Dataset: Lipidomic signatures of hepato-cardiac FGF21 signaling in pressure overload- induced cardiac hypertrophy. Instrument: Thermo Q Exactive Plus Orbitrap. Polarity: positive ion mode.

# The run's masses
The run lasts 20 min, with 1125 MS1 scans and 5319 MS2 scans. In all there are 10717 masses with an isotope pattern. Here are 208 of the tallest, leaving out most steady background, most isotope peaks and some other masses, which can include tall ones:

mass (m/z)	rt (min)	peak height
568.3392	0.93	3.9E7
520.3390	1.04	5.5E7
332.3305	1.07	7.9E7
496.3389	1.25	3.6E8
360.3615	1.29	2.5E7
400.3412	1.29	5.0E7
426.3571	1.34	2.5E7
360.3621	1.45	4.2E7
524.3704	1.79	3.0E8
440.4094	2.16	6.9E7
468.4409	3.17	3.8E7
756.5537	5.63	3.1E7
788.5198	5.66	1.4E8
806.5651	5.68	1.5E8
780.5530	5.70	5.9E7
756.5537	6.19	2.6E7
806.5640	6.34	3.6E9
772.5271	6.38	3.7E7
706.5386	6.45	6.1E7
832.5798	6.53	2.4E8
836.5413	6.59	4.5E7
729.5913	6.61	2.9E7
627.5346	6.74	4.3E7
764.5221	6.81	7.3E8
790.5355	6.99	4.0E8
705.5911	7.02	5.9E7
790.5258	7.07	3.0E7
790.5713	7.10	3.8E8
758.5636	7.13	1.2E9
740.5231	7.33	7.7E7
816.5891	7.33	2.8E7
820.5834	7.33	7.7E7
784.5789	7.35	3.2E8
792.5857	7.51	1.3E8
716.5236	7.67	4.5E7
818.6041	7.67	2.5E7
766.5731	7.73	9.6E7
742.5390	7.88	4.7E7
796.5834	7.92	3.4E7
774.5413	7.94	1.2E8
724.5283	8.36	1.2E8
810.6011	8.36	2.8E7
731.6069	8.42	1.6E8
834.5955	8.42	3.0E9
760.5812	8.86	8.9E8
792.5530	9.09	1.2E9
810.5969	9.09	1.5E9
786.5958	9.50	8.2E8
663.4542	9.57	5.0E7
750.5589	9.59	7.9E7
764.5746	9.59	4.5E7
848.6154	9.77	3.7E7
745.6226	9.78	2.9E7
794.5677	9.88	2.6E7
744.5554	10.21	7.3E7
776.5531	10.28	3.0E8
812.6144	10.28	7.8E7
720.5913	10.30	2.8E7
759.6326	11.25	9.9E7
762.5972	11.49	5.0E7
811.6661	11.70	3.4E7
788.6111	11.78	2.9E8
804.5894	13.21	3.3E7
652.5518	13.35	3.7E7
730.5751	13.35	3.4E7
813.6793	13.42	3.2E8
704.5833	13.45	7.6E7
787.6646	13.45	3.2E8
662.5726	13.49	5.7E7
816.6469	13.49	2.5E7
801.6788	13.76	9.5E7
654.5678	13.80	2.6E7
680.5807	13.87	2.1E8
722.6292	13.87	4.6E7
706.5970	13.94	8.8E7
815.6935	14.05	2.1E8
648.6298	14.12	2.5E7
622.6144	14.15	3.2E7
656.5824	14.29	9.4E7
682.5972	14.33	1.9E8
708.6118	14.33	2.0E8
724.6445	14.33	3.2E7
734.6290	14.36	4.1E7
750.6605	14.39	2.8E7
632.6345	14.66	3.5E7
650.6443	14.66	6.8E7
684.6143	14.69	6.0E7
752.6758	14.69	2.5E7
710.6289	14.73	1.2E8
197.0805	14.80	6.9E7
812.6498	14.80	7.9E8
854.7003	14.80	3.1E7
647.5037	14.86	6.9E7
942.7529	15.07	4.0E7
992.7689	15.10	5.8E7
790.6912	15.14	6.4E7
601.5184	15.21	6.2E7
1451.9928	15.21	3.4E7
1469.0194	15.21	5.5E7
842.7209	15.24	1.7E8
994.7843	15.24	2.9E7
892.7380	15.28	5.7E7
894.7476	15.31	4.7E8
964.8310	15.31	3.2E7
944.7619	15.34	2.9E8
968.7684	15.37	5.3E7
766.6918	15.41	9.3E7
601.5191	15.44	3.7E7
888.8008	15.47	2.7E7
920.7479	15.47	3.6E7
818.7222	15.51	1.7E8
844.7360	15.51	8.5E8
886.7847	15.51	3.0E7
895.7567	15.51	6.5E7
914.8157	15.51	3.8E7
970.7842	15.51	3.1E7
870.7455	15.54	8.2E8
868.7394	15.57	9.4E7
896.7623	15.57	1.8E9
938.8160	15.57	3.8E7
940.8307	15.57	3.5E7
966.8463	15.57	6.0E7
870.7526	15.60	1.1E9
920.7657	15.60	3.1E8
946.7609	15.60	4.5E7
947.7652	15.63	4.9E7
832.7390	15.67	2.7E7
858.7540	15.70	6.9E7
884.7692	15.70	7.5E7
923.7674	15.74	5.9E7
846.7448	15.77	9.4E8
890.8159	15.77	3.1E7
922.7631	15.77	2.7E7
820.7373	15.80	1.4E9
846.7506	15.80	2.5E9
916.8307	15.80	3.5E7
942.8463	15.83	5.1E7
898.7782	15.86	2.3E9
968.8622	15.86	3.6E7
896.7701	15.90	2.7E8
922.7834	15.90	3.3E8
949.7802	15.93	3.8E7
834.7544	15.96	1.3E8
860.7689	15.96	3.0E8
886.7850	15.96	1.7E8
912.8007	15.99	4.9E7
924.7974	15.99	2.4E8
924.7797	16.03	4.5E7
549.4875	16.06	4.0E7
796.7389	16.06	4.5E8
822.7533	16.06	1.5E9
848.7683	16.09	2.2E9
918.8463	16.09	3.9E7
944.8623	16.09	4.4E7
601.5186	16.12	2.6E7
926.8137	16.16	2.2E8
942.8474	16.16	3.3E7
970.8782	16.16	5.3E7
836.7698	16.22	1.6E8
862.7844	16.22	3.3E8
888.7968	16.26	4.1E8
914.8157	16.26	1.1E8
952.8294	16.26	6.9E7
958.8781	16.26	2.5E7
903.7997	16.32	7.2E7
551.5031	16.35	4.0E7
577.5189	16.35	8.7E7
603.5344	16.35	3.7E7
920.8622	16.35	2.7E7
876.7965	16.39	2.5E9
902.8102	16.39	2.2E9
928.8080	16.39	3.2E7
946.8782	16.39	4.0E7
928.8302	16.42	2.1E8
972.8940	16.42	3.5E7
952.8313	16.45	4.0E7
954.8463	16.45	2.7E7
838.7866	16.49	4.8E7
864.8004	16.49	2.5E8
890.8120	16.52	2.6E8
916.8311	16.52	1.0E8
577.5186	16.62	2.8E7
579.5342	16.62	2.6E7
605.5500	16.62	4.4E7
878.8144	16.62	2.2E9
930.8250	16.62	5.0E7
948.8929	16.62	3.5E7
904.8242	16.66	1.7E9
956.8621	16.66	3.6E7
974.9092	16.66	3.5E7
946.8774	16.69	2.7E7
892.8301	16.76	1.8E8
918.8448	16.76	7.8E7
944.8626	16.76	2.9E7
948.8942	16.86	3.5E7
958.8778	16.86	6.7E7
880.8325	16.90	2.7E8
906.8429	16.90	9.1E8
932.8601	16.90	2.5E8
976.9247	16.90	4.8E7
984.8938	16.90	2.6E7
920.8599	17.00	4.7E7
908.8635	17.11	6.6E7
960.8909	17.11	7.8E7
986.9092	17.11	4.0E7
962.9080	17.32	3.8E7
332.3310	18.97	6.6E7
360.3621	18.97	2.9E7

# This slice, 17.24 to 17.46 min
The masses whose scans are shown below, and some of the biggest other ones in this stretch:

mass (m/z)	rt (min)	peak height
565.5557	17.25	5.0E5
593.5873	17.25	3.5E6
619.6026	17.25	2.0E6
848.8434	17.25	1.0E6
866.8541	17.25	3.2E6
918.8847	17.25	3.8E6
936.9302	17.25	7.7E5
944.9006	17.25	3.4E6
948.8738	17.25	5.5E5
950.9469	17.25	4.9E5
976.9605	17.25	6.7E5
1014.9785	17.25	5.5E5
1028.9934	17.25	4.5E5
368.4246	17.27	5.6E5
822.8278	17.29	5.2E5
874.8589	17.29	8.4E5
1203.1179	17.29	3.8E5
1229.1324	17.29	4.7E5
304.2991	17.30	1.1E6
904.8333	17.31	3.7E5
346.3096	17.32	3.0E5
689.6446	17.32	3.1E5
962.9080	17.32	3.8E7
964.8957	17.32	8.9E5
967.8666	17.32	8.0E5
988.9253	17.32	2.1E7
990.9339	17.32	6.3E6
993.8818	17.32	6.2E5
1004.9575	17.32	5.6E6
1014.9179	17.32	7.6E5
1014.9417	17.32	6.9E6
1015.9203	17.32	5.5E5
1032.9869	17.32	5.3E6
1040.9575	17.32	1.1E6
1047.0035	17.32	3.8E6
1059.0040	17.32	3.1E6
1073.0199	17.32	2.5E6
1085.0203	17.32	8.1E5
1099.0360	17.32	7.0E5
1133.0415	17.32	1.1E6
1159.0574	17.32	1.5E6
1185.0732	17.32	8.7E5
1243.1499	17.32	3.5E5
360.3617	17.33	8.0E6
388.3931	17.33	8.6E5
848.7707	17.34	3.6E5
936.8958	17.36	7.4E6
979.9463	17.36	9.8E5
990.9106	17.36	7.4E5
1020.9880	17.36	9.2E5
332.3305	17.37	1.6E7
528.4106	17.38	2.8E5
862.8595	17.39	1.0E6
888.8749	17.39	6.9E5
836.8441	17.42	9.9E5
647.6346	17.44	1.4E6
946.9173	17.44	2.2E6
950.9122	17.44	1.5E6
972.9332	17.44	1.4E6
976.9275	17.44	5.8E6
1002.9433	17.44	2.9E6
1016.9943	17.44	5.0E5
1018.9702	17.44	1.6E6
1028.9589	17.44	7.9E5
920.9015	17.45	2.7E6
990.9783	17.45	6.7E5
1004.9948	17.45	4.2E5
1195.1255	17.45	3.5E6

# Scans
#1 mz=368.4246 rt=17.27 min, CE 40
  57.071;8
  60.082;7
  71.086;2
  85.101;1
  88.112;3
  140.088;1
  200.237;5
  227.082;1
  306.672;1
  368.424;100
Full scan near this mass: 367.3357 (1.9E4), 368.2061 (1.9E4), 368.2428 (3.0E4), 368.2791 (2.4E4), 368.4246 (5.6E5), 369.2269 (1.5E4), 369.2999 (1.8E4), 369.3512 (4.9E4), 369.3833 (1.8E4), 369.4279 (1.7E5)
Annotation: The ion is C25H54N+. Class: Organonitrogen compounds.

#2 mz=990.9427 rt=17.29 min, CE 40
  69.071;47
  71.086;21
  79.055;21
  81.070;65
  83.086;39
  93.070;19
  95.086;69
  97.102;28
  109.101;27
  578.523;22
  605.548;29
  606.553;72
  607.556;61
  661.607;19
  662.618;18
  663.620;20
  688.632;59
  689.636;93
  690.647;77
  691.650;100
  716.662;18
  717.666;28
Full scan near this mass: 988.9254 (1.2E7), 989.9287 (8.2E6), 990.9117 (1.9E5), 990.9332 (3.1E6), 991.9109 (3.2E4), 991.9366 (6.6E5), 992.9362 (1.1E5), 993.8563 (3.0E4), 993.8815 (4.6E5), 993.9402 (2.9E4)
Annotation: Peaks explained: 95.086 C7H11+, 83.086 C6H11+, 81.070 C6H9+, 69.071 C5H9+. Ion formula probably C63H124NO6+. Class: Glycerolipids.

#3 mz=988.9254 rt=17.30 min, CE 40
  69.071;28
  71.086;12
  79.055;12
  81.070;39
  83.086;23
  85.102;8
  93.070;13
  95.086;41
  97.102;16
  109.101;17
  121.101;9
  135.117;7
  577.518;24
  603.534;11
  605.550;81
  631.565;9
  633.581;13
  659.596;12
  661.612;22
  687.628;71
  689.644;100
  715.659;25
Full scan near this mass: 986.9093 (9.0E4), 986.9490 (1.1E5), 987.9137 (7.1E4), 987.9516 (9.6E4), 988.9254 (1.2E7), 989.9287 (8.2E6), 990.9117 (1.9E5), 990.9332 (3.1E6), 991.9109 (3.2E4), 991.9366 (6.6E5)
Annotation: Peaks explained: 689.644 C45H85O4+, 687.628 C45H83O4+, 605.550 C39H73O4+, 95.086 C7H11+. triacylglycerol; TG 60:2; C63H118O6; [M+NH4]+. Sum composition; the individual chains are not resolved.

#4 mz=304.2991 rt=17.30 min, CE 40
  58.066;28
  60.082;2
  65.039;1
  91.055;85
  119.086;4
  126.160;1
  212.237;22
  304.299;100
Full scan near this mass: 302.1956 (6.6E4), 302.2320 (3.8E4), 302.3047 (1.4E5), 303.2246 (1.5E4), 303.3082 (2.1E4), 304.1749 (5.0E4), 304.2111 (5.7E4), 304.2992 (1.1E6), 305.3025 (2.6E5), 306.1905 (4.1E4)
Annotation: [M]+ of C21H38N: Benzododecinium, CCCCCCCCCCCC[N+](C)(C)Cc1ccccc1, or an isomer much like it. Class: Benzene and substituted derivatives.

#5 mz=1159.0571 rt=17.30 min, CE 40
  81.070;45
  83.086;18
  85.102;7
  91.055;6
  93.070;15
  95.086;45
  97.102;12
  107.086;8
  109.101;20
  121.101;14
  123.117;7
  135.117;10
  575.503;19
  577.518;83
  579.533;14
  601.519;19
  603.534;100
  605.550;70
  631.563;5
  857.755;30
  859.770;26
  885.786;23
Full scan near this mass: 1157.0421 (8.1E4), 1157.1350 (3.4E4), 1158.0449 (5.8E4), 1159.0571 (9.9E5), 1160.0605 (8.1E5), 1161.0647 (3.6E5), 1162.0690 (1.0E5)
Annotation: The ion is C73H140NO8+. Much of the strong signal is not assigned to this ion.

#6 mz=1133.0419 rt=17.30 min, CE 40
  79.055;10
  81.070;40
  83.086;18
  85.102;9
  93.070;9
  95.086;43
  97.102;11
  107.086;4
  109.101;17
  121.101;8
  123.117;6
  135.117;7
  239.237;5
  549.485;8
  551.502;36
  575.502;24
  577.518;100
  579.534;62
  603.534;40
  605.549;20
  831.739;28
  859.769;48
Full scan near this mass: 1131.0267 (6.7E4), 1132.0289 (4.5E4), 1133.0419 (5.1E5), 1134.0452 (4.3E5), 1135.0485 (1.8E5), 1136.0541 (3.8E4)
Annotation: Ion formula probably C71H138NO8+. Much of the strong signal is not assigned to this ion.

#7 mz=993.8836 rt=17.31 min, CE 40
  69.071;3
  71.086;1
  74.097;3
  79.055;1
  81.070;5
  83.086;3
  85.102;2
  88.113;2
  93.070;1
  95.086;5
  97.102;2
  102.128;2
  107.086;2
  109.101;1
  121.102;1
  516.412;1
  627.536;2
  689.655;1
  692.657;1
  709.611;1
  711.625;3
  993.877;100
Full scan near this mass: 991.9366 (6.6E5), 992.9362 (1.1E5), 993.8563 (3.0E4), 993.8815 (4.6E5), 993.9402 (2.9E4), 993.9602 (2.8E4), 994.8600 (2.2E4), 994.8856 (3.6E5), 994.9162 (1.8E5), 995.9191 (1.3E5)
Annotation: Appears at about the same time as scan 3, and together they fit one molecule, C63H118O6, as [M+NH4]+ there and [M+Na]+ here. Going by this scan only: Fragments with one fitting formula: 95.086 C7H11+, 83.086 C6H11+, 81.070 C6H9+, 74.097 C4H12N+, 69.071 C5H9+.

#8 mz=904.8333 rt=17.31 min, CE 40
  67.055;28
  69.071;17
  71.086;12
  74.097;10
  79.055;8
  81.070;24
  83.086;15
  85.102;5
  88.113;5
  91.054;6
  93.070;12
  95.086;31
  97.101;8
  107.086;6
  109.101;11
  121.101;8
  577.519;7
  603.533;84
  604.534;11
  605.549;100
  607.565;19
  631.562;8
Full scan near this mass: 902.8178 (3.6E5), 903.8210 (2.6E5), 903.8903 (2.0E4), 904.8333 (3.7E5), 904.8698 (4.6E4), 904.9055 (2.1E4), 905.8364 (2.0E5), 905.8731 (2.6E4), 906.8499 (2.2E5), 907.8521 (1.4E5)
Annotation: Fragments: 605.549 C39H73O4+, 603.533 C39H71O4+. [M+NH4]+ of TG 54:2, C57H106O6 (rule-based lipid annotation).

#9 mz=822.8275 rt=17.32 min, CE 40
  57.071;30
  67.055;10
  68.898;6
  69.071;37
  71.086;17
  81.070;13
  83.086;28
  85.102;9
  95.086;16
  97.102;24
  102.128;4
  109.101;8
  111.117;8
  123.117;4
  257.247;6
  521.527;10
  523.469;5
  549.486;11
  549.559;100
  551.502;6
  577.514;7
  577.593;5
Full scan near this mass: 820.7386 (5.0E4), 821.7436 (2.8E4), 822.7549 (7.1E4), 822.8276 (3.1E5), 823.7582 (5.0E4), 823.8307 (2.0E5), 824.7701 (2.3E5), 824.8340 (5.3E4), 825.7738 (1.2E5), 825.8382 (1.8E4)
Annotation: Fragments with one fitting formula: 97.102 C7H13+, 83.086 C6H11+, 71.086 C5H11+, 69.071 C5H9+, 57.071 C4H9+. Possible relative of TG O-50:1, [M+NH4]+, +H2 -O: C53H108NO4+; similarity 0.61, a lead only.

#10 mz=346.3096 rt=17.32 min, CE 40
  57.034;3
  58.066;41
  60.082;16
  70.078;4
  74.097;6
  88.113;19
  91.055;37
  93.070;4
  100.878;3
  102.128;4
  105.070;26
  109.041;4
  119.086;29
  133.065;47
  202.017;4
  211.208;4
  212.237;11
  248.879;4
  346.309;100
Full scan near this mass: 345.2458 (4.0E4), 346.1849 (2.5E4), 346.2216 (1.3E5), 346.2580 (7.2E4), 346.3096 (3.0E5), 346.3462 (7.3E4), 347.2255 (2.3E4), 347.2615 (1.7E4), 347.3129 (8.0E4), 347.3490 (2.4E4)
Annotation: Fragments with one fitting formula: 119.086 C9H11+, 105.070 C8H9+, 91.055 C7H7+, 88.113 C5H14N+, 58.066 C3H8N+. Formula candidates: C23H40NO+ 0.92. If right, neutral C23H39NO, [M+H]+. The spectrum may be mixed.

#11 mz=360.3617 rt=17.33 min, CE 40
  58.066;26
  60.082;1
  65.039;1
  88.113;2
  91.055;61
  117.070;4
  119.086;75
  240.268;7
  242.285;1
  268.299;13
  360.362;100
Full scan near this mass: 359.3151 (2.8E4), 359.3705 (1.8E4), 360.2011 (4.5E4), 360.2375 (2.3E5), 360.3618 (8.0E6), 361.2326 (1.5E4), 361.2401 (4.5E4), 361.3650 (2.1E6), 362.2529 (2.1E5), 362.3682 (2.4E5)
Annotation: The ion is C25H46N+. Class: Benzene and substituted derivatives.

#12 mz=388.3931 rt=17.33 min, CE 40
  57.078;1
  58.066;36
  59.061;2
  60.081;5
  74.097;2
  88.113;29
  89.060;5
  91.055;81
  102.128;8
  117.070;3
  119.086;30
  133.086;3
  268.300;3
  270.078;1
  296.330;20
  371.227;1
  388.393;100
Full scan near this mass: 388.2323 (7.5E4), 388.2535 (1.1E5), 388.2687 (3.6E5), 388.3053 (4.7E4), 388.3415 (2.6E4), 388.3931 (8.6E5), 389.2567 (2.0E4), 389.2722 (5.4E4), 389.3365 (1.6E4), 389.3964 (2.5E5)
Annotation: Peaks explained: 296.330 C20H42N+, 119.086 C9H11+, 102.128 C6H16N+, 91.055 C7H7+, 88.113 C5H14N+, 58.066 C3H8N+. The ion is C27H50N+. Class: Benzene and substituted derivatives.

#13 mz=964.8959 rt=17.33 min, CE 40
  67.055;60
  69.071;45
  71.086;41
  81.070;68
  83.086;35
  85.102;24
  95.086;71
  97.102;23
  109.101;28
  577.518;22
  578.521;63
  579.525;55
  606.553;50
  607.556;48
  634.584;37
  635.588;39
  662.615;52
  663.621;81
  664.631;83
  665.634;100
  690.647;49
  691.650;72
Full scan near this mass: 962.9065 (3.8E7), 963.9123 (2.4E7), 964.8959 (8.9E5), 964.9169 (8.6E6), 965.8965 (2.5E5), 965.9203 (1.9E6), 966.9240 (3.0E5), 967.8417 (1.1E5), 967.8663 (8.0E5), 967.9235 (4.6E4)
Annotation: Fragments with one fitting formula: 95.086 C7H11+, 81.070 C6H9+, 71.086 C5H11+, 69.071 C5H9+, 67.055 C5H7+. The spectrum may be mixed.

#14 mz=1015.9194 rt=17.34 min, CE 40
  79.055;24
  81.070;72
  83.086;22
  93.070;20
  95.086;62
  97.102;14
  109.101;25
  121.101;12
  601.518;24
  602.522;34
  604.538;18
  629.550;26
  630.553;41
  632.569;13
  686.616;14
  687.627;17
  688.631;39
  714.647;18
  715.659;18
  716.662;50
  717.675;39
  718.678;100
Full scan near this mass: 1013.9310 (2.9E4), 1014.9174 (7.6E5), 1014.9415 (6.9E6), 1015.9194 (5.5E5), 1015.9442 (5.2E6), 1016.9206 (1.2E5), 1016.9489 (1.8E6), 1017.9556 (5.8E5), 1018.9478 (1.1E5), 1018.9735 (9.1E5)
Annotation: Fragments with one fitting formula: 109.101 C8H13+, 95.086 C7H11+, 83.086 C6H11+, 81.070 C6H9+, 79.055 C6H7+. The spectrum may be mixed.

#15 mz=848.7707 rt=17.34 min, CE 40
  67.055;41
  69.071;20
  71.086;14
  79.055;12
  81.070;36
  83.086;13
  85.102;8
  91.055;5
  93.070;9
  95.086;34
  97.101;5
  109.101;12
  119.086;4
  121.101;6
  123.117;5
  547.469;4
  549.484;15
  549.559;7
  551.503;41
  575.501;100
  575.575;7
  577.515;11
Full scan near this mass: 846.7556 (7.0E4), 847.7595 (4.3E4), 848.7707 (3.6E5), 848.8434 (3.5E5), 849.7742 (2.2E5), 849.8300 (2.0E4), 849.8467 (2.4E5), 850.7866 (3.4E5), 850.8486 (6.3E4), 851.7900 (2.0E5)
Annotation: triacylglycerol; TG 50:2; C53H98O6; [M+NH4]+. Sum composition; the individual chains are not resolved.

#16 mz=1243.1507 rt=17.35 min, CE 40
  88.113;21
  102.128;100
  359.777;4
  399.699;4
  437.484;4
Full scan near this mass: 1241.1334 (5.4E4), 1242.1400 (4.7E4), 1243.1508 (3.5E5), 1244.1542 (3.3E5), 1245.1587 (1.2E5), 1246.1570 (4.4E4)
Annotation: Fragments with one fitting formula: 102.128 C6H16N+, 88.113 C5H14N+.

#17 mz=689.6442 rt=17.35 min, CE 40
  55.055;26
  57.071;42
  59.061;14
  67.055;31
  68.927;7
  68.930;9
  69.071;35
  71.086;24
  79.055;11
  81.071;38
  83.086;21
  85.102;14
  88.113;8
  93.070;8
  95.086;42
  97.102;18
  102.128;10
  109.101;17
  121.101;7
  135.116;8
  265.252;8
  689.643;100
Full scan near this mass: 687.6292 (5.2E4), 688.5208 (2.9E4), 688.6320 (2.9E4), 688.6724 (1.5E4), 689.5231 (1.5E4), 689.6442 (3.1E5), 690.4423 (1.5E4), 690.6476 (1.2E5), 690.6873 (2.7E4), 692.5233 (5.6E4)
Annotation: Comes out with scan 3, whose fragments include this mass, so it may be a piece formed before the scan. Without that clue: Fragment formulas: 95.086 C7H11+, 81.071 C6H9+, 69.071 C5H9+, 67.055 C5H7+, 57.071 C4H9+, 55.055 C4H7+. Ion formula probably C45H85O4+.

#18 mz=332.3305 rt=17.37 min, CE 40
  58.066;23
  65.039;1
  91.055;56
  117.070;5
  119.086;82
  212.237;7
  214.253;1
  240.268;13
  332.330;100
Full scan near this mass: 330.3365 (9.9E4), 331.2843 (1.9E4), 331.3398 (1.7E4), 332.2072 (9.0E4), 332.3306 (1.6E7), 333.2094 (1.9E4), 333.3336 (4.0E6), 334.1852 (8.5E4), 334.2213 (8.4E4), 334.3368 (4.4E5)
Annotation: Assigned ions: 240.268 C16H34N+, 119.086 C9H11+, 91.055 C7H7+, 58.066 C3H8N+. Ion formula probably C23H42N+.
Candidates for C23H42N [M]+, with the chance of each: dodecyl-[(4-ethylphenyl)methyl]-dimethylazanium, CCCCCCCCCCCC[N+](C)(C)Cc1ccc(CC)cc1: 0.27; Benzyl-dimethyl-tetradecylammonium, CCCCCCCCCCCCCC[N+](C)(C)Cc1ccccc1: 0.08; dodecyl-dimethyl-(1-phenylpropan-2-yl)azanium, CCCCCCCCCCCC[N+](C)(C)C(C)Cc1ccccc1: 0.06; not listed: 0.59

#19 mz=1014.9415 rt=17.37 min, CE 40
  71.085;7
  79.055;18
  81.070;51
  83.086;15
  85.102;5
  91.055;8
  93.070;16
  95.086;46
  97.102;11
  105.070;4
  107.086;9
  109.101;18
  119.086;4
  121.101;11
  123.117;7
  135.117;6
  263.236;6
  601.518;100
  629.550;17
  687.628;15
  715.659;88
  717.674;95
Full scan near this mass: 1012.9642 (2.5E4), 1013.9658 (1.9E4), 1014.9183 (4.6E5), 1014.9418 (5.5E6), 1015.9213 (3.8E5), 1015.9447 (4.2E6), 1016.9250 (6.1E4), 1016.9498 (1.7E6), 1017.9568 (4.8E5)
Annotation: triacylglycerol; TG 62:3; C65H120O6; [M+NH4]+.

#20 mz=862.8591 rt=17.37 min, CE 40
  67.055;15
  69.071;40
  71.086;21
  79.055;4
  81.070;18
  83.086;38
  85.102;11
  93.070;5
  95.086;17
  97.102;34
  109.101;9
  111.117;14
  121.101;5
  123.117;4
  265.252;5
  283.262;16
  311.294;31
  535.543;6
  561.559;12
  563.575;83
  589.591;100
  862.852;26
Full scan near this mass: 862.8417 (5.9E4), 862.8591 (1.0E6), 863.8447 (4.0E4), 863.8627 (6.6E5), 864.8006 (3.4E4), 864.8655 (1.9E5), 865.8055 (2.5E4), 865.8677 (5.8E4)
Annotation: Fragments with one fitting formula: 97.102 C7H13+, 83.086 C6H11+, 81.070 C6H9+, 71.086 C5H11+, 69.071 C5H9+. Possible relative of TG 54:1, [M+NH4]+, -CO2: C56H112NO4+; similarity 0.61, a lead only.

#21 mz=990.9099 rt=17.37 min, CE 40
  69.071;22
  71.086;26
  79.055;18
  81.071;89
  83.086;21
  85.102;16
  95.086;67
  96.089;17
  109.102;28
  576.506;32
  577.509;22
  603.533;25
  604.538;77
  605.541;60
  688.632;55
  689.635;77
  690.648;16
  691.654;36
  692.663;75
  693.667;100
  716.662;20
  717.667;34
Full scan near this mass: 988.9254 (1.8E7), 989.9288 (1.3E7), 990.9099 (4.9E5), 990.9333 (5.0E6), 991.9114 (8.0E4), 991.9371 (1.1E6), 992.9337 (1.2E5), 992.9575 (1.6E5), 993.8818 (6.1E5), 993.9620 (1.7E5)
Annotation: Fragments with one fitting formula: 109.102 C8H13+, 95.086 C7H11+, 81.071 C6H9+, 71.086 C5H11+, 69.071 C5H9+. The spectrum may be mixed.

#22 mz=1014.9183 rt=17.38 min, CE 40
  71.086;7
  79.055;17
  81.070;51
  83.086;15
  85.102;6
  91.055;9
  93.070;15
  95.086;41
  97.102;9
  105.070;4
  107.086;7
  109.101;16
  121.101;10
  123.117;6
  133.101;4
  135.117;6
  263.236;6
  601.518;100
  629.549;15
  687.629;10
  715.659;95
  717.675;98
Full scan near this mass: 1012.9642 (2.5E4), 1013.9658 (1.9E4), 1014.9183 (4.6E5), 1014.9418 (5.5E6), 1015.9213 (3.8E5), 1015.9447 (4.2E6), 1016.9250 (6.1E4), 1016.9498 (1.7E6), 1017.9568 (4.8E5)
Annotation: Fragments with one fitting formula: 109.101 C8H13+, 95.086 C7H11+, 93.070 C7H9+, 81.070 C6H9+, 79.055 C6H7+. The spectrum may be mixed.

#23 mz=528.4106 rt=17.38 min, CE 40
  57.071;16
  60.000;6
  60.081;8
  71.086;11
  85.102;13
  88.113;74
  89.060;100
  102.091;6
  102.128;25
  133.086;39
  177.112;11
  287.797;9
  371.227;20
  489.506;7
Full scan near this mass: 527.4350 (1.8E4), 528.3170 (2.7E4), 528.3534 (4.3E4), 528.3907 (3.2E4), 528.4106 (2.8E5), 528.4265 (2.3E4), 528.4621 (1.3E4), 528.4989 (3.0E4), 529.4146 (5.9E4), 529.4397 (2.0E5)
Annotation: Fragment formulas: 133.086 C6H13O3+, 89.060 C4H9O2+. The ion is C26H58NO9+. Class: Organooxygen compounds.

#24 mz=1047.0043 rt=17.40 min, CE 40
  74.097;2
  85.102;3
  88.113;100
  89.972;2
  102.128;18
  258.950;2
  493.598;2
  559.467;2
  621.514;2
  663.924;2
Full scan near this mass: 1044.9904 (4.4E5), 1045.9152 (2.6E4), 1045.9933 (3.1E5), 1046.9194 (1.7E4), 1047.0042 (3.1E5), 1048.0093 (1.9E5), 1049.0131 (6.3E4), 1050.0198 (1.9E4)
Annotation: Fragments with one fitting formula: 102.128 C6H16N+, 88.113 C5H14N+.

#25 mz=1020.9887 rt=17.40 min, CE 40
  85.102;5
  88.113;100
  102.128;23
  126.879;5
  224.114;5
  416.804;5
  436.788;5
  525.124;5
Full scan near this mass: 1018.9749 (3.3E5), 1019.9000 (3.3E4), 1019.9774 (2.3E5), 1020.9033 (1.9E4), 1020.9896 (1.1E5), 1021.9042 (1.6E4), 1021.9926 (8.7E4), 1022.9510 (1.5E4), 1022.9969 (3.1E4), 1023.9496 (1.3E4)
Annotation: Fragments with one fitting formula: 102.128 C6H16N+, 88.113 C5H14N+.

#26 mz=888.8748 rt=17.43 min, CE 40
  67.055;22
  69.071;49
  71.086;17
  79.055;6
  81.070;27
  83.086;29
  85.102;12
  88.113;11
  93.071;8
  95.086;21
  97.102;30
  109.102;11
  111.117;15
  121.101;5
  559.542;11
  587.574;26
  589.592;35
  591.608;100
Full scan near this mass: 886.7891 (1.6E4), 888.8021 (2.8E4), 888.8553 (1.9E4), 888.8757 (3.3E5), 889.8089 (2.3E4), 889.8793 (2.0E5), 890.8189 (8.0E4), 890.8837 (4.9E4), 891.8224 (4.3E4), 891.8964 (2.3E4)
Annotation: Fragments with one fitting formula: 97.102 C7H13+, 83.086 C6H11+, 81.070 C6H9+, 69.071 C5H9+, 67.055 C5H7+.

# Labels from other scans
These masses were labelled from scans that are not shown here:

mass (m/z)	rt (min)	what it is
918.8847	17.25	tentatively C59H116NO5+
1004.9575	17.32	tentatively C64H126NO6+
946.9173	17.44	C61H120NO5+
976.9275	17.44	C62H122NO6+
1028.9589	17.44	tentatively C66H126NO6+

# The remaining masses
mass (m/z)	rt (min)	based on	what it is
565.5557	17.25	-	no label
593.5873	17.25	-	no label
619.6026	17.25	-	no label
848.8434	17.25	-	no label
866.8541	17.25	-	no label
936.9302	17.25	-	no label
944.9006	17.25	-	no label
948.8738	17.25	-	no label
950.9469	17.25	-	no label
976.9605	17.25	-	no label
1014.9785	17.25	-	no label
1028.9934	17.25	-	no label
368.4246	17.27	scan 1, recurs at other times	C25H54N+ (perhaps background, or a peak's tail)
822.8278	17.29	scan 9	no label
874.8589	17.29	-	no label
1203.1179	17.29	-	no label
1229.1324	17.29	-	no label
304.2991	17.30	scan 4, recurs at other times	Benzododecinium or an isomer, C21H38N [M]+, usually a lab contaminant (perhaps background, or a peak's tail)
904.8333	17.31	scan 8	TG 54:2, C57H106O6 [M+NH4]+
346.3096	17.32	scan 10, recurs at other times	no label (perhaps background, or a peak's tail)
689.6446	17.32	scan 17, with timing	C45H85O4+, probably an in-source fragment of the molecule that gives 988.9253 (TG 60:2)
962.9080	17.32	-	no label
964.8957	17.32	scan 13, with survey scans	probably an isotope peak of 962.9080
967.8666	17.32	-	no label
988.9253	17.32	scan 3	TG 60:2, C63H118O6 [M+NH4]+
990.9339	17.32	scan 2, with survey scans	probably an isotope peak of 988.9253, and not the ion that its scan alone suggests
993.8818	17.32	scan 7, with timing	probably [M+Na]+ of the molecule that gives 988.9253 (TG 60:2)
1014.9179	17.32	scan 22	no label
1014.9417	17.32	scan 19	TG 62:3, C65H120O6 [M+NH4]+
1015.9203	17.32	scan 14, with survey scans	probably an isotope peak of 1014.9179
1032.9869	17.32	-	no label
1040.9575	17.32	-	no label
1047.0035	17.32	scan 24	no label
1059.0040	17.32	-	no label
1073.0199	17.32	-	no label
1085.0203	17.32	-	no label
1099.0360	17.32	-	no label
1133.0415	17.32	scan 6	tentatively C71H138NO8+ (the spectrum may be mixed)
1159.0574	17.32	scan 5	probably C73H140NO8+ (the spectrum may be mixed)
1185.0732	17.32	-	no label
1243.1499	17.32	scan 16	no label
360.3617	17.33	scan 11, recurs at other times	C25H46N+ (perhaps background, or a peak's tail)
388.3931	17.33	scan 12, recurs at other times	C27H50N+ (perhaps background, or a peak's tail)
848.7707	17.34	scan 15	TG 50:2, C53H98O6 [M+NH4]+
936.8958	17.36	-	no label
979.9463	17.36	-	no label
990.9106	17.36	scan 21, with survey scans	probably an isotope peak of 989.9056
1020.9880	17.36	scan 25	no label
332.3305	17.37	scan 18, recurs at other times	tentatively C23H42N+ (perhaps background, or a peak's tail)
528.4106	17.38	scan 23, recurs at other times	C26H58NO9+ (perhaps background, or a peak's tail)
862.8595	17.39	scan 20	no label
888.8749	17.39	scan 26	no label
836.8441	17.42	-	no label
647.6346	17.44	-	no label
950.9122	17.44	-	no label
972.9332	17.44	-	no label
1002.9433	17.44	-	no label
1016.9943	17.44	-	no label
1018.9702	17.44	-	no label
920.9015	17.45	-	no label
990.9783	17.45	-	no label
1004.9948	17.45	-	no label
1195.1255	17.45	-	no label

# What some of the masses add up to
- At 17.32 min, 3 masses probably come from one molecule, TG 60:2 (C63H118O6): 988.9253 [M+NH4]+, 993.8818 [M+Na]+ and 689.6446 fragment.